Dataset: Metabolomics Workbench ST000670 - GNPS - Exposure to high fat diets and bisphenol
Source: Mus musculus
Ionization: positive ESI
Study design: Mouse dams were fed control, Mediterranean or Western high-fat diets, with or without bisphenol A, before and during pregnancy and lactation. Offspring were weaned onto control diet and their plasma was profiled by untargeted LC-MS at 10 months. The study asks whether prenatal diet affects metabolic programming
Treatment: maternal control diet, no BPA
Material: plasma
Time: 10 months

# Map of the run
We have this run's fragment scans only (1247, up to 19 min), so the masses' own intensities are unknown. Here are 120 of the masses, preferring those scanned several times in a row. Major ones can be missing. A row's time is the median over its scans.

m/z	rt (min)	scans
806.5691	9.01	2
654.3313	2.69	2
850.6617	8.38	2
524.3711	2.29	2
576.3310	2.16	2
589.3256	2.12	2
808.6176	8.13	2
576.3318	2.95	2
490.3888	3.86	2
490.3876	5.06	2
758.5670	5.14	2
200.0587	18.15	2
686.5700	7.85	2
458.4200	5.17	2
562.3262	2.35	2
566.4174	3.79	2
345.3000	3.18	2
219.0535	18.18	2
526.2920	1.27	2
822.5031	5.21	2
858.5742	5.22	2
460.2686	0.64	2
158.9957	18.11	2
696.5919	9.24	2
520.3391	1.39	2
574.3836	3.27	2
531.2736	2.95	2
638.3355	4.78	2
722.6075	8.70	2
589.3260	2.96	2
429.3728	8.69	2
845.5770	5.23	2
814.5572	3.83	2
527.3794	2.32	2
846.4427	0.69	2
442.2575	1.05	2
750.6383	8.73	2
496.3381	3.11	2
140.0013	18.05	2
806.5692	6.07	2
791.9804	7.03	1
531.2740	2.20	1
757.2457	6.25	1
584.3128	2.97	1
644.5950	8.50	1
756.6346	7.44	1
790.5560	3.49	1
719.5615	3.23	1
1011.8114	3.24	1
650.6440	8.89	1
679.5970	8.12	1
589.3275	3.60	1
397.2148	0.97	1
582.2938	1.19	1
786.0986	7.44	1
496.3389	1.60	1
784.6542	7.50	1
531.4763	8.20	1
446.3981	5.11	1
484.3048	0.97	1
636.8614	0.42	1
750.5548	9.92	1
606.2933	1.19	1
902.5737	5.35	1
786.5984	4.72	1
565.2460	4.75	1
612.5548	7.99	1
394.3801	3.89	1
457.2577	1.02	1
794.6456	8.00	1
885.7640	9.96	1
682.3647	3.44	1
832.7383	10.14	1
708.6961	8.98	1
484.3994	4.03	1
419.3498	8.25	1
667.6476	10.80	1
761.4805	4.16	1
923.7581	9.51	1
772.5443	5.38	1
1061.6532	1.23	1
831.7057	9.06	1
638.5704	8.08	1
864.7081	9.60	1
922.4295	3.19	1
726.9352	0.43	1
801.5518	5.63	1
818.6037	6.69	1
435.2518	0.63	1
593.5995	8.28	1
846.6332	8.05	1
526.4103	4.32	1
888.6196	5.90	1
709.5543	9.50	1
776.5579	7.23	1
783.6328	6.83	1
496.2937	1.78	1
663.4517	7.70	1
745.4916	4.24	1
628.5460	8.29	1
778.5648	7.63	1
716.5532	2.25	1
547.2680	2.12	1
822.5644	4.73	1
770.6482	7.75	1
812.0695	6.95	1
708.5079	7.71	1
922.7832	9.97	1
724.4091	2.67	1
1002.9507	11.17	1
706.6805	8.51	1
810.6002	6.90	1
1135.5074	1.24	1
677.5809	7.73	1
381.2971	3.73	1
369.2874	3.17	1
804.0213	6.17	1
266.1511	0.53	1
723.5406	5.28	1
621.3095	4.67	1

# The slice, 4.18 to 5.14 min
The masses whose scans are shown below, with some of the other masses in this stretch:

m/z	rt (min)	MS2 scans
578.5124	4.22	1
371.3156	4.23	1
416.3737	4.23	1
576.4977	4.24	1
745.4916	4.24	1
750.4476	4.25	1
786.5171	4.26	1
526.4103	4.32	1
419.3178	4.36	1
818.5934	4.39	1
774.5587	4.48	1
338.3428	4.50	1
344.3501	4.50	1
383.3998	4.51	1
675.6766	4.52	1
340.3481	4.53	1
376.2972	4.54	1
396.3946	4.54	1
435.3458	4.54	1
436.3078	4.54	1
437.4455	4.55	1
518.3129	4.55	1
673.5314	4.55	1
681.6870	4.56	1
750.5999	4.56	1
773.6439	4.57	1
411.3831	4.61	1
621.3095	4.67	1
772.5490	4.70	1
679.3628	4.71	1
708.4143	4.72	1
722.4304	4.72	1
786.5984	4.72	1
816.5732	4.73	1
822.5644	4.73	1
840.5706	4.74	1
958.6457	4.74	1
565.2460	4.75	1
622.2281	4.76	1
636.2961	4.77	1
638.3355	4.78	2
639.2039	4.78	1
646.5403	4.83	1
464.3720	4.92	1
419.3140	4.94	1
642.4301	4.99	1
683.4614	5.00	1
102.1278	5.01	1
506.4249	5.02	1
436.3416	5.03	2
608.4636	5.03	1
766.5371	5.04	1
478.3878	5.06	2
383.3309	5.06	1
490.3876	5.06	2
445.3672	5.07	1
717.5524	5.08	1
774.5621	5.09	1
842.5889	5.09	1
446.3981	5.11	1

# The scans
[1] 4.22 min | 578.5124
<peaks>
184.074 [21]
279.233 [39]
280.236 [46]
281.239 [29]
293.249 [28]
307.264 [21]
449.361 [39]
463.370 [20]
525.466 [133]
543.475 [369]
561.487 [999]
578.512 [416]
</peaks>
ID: Likely formula C36H64O4 ([M+NH4]+, ion C36H68NO4+).

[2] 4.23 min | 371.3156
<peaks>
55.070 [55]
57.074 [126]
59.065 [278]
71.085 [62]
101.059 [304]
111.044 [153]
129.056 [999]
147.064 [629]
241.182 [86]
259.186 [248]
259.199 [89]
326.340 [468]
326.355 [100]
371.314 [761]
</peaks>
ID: Ion formula C22H43O4+; adduct and structure open. This scan alone may not settle the call.

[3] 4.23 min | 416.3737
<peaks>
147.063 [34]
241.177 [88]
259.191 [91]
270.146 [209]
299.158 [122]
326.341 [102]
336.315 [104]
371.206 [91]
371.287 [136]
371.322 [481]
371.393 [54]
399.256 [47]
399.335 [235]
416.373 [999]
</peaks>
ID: Ion formula probably C24H50NO4+. This scan alone may not settle the call.

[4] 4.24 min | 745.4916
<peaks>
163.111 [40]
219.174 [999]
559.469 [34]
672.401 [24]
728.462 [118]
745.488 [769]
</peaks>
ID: Assigned ions: 728.462 C44H62N3O6+, 219.174 C15H23O+, 163.111 C11H15O+. Tentatively CC(C)(C)c1cc(Cn2c(=O)n(Cc3cc(C(C)(C)C)c(O)c(C(C)(C)C)c3)c(=O)n(Cc3cc(C(C)(C)C)c(O)c(C(C)(C)C)c3)c2=O)ccc1O (C44H61N3O6, [M+NH4]+).
Structure candidates for C44H61N3O6 [M+NH4]+, most likely first:
  CC(C)(C)c1cc(Cn2c(=O)n(Cc3cc(C(C)(C)C)c(O)c(C(C)(C)C)c3)c(=O)n(Cc3cc(C(C)(C)C)c(O)c(C(C)(C)C)c3)c2=O)ccc1O, p=0.67
  something else, p=0.33

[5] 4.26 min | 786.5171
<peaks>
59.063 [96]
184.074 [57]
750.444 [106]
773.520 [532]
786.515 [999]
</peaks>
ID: Ion formula probably C46H68N5O6+. Another ion of the same compound would help confirm this.

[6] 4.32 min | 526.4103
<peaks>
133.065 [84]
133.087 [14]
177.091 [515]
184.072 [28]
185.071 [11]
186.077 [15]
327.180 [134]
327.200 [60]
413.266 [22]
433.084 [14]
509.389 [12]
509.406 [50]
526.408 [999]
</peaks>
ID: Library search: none. Ranked ion formulas (unconfirmed): C30H56NO6+, score 0.68.

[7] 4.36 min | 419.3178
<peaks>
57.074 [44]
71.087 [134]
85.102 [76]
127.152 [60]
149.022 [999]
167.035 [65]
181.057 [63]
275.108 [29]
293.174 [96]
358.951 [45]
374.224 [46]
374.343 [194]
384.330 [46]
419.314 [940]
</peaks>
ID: Ion formula probably C26H43O4+. This spectrum alone may not be enough to confirm it.

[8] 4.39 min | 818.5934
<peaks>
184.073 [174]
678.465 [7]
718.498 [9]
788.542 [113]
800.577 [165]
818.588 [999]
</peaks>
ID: A weak lead: PC 36:2;O2, C44H84NO10P, [M+H]+.

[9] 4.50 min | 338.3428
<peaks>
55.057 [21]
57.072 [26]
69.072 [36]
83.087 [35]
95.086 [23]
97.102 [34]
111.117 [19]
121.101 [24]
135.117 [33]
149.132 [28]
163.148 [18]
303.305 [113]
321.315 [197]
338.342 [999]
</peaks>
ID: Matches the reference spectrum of FA 22:1 amide: C22H43NO, ion [M+H]+. The chain is known only by its carbons and double bonds.

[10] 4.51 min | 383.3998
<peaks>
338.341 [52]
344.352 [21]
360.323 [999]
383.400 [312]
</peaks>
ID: Ion formula probably C24H51N2O+. This scan alone may not settle the call. Much of the strong signal is not assigned to this ion.

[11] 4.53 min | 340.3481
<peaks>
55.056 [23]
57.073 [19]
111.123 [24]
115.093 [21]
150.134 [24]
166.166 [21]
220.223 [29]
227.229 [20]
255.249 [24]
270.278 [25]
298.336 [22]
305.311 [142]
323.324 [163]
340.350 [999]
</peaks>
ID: Ion formula probably C22H44NO+. What was isolated is the M+2 isotope of that ion.

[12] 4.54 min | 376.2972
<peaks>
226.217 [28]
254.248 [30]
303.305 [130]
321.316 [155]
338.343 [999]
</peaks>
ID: Appears at about the same time as scan 9, and the two masses fit one molecule, C22H43NO, as [M+H]+ there and [M+K]+ here. So this ion is probably C22H43KNO+.

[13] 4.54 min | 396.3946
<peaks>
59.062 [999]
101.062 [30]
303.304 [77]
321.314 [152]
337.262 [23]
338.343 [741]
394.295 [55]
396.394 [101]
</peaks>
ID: Ion formula probably C24H50N3O+. Another ion of the same compound would help confirm this. Much of the strong signal is not assigned to this ion.

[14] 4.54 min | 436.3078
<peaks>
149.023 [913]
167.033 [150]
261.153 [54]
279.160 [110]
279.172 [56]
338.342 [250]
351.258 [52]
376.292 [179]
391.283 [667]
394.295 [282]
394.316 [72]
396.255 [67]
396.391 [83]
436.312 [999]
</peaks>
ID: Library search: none. Ranked ion formulas (unconfirmed): C25H42NO5+, score 0.18.

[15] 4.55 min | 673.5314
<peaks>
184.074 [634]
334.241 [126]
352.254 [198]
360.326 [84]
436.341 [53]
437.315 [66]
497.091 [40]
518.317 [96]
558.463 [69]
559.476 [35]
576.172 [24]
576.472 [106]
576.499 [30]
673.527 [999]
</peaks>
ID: Lipid: SM 32:2;O2 (C37H73N2O6P, [M+H]+). Only the total of carbons and double bonds is known.

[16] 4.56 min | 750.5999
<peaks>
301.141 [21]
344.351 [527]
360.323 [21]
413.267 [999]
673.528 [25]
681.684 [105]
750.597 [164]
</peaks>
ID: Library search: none. Ranked ion formulas (unconfirmed): C41H85NO8P+, score 0.55. Top candidate: [M+H]+ of C41H84NO8P. Assuming C41H85NO8P+: fragments: 413.267 C19H42O7P+, 344.351 C21H46NO2+.

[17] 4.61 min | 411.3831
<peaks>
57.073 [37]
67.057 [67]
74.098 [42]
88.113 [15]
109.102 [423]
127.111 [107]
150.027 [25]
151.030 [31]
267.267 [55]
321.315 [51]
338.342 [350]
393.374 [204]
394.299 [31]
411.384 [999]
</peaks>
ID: Ion formula probably C26H51O3+. Another ion of the same compound would help confirm this.

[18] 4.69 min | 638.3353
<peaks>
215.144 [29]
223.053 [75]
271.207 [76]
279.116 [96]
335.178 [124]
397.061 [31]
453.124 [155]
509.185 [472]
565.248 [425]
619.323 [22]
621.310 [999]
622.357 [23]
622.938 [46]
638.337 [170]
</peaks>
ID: Ion formula probably C33H54NO7P2+.
Structure candidates for C33H50O7P2 [M+NH4]+, most likely first:
  CC(C)(C)c1ccc(OP2OCC3(CO2)COP(=O)(Oc2ccc(C(C)(C)C)cc2C(C)(C)C)OC3)c(C(C)(C)C)c1, p=0.39
  something else, p=0.61

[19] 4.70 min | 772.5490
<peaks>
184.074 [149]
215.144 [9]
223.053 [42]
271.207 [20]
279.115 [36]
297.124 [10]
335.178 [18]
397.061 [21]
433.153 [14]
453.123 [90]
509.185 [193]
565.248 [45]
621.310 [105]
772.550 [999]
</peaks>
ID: Ion formula probably C42H79NO9P+. This scan alone may not settle the call.

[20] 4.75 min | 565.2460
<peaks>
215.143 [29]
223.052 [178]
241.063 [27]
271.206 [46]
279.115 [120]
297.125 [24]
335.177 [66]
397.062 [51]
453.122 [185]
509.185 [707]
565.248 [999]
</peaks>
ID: Ion formula probably C29H43O7P2+.

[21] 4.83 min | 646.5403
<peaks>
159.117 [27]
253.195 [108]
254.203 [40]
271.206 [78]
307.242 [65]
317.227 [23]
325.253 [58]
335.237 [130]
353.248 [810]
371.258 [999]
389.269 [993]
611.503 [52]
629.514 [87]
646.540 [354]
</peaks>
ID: Fragment formulas: 629.514 C40H69O5+, 389.269 C24H37O4+, 353.248 C24H33O2+, 335.237 C24H31O+, 271.206 C19H27O+, 253.195 C19H25+. Ion formula probably C40H72NO5+.

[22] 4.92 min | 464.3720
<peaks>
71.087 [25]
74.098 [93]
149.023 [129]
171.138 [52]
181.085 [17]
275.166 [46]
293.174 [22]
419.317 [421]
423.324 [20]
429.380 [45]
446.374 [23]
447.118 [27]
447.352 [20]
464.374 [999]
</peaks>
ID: Fragments: 419.317 C26H43O4+, 293.174 C17H25O4+, 181.085 C10H13O3+, 171.138 C10H19O2+, 149.023 C8H5O3+. Ion formula probably C28H50NO4+.

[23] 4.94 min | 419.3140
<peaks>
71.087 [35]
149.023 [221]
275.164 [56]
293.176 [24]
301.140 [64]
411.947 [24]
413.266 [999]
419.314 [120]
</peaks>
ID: Fragment formulas: 275.164 C17H23O3+, 149.023 C8H5O3+. Ion formula C26H43O4+; adduct and structure open. Much of the strong signal is not assigned to this ion.

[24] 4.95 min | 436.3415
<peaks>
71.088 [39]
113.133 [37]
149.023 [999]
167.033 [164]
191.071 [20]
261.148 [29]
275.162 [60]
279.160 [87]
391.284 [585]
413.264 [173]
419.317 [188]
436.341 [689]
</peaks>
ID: Likely formula C26H42O4 ([M+NH4]+, ion C26H46NO4+). This scan alone may not settle the call.

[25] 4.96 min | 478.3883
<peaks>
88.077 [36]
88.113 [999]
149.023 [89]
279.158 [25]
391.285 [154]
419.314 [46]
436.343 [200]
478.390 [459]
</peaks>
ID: Ion formula probably C29H52NO4+.

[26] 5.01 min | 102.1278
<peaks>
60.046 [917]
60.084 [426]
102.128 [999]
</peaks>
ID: Ion formula probably C6H16N+.

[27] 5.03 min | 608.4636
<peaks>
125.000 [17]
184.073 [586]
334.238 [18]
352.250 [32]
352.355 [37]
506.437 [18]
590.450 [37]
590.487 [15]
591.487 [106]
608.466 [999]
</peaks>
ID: Likely formula C32H66NO7P ([M+H]+, ion C32H67NO7P+).

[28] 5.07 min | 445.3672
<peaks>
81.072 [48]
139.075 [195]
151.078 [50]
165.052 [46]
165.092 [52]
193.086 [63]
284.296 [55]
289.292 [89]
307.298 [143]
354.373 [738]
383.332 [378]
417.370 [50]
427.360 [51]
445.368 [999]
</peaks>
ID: Ion formula C29H49O3+; adduct and structure open. This scan alone may not settle the call.

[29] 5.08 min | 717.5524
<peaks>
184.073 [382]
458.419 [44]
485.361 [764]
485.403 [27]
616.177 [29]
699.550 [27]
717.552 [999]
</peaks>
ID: Likely formula C39H77N2O7P ([M+H]+, ion C39H78N2O7P+).

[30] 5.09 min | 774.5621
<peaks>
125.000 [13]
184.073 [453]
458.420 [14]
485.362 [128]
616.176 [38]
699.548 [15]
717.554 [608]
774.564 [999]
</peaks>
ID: Ion formula probably C42H81NO9P+. This scan alone may not settle the call.

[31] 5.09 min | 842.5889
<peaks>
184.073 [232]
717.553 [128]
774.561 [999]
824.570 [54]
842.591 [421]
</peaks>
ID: Assigned ions: 774.561 C42H81NO9P+, 184.073 C5H15NO4P+. Ion formula probably C46H85NO10P+.

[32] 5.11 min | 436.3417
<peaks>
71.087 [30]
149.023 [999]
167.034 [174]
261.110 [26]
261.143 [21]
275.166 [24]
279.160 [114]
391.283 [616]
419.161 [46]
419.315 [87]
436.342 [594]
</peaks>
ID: Likely formula C26H42O4 ([M+NH4]+, ion C26H46NO4+). Class: Benzene and substituted derivatives.

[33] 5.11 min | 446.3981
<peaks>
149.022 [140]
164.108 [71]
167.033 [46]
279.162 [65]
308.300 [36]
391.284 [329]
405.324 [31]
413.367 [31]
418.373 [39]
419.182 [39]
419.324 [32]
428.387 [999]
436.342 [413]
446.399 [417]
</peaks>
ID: Ion formula C29H52NO2+; adduct and structure open. This scan alone may not settle the call.

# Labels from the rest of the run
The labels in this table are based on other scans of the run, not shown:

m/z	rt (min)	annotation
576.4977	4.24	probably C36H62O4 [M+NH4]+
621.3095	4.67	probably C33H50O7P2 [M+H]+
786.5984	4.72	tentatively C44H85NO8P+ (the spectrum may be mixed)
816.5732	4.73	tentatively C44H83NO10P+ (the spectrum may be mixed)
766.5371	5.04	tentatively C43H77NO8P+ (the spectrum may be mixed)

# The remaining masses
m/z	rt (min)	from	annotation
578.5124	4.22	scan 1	probably C36H64O4 [M+NH4]+
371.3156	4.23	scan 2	probably C22H43O4+
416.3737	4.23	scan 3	tentatively C24H50NO4+
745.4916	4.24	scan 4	tentatively CC(C)(C)c1cc(Cn2c(=O)n(Cc3cc(C(C)(C)C)c(O)c(C(C)(C)C)c3)c(=O)n(Cc3cc(C(C)(C)C)c(O)c(C(C)(C)C)c3)c2=O)ccc1O, C44H61N3O6 [M+NH4]+, usually a lab contaminant
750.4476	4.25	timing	probably [M+Na]+ of the molecule that gives 745.4916 (C44H61N3O6), usually a lab contaminant
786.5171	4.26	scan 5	tentatively C46H68N5O6+
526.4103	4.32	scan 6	unassigned
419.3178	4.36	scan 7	tentatively C26H43O4+
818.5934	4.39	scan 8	tentatively PC 36:2;O2, C44H84NO10P [M+H]+
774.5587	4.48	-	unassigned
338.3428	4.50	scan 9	putatively FA 22:1 amide, C22H43NO [M+H]+, usually a lab contaminant
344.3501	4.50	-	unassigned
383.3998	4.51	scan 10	tentatively C24H51N2O+ (the spectrum may be mixed)
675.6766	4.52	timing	probably [2M+H]+ of the molecule that gives 338.3428 (putatively FA 22:1 amide), usually a lab contaminant
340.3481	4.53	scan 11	perhaps an isotope peak of C22H44NO+
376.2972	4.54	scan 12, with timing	probably [M+K]+ of the molecule that gives 338.3428 (putatively FA 22:1 amide), usually a lab contaminant
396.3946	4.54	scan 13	tentatively C24H50N3O+ (the spectrum may be mixed)
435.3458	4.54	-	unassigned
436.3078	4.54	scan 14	unassigned
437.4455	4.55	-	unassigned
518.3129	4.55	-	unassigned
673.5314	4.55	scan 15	SM 32:2;O2, C37H73N2O6P [M+H]+
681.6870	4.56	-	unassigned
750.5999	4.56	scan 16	unassigned
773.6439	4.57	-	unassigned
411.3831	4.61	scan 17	tentatively C26H51O3+
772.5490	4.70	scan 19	tentatively C42H79NO9P+
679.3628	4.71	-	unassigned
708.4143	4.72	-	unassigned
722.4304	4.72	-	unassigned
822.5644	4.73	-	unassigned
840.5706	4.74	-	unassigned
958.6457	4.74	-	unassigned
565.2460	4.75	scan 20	tentatively C29H43O7P2+
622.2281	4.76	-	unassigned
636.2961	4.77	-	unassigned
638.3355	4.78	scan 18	tentatively C33H54NO7P2+
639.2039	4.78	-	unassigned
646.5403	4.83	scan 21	tentatively C40H72NO5+
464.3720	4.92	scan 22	tentatively C28H50NO4+
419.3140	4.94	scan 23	probably C26H43O4+ (the spectrum may be mixed)
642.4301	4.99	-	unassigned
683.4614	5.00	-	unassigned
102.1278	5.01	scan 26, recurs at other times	tentatively C6H16N+ (perhaps background, or a peak's tail)
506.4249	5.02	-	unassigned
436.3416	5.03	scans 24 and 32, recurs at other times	probably C26H42O4 [M+NH4]+ (perhaps background, or a peak's tail)
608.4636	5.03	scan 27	probably C32H66NO7P [M+H]+
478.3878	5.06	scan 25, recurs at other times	tentatively C29H52NO4+ (perhaps background, or a peak's tail)
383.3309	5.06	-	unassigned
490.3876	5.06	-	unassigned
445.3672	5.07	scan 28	probably C29H49O3+
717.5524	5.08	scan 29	probably C39H77N2O7P [M+H]+
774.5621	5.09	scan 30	tentatively C42H81NO9P+
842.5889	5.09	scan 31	tentatively C46H85NO10P+
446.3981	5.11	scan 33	probably C29H52NO2+

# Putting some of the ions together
- At 4.24 min, 2 masses probably come from one molecule, tentatively CC(C)(C)c1cc(Cn2c(=O)n(Cc3cc(C(C)(C)C)c(O)c(C(C)(C)C)c3)c(=O)n(Cc3cc(C(C)(C)C)c(O)c(C(C)(C)C)c3)c2=O)ccc1O (C44H61N3O6), usually a lab contaminant: 745.4916 [M+NH4]+ and 750.4476 [M+Na]+.
- At 4.50 min, 3 masses probably come from one molecule, putatively FA 22:1 amide (C22H43NO), usually a lab contaminant: 338.3428 [M+H]+, 376.2972 [M+K]+ and 675.6766 [2M+H]+.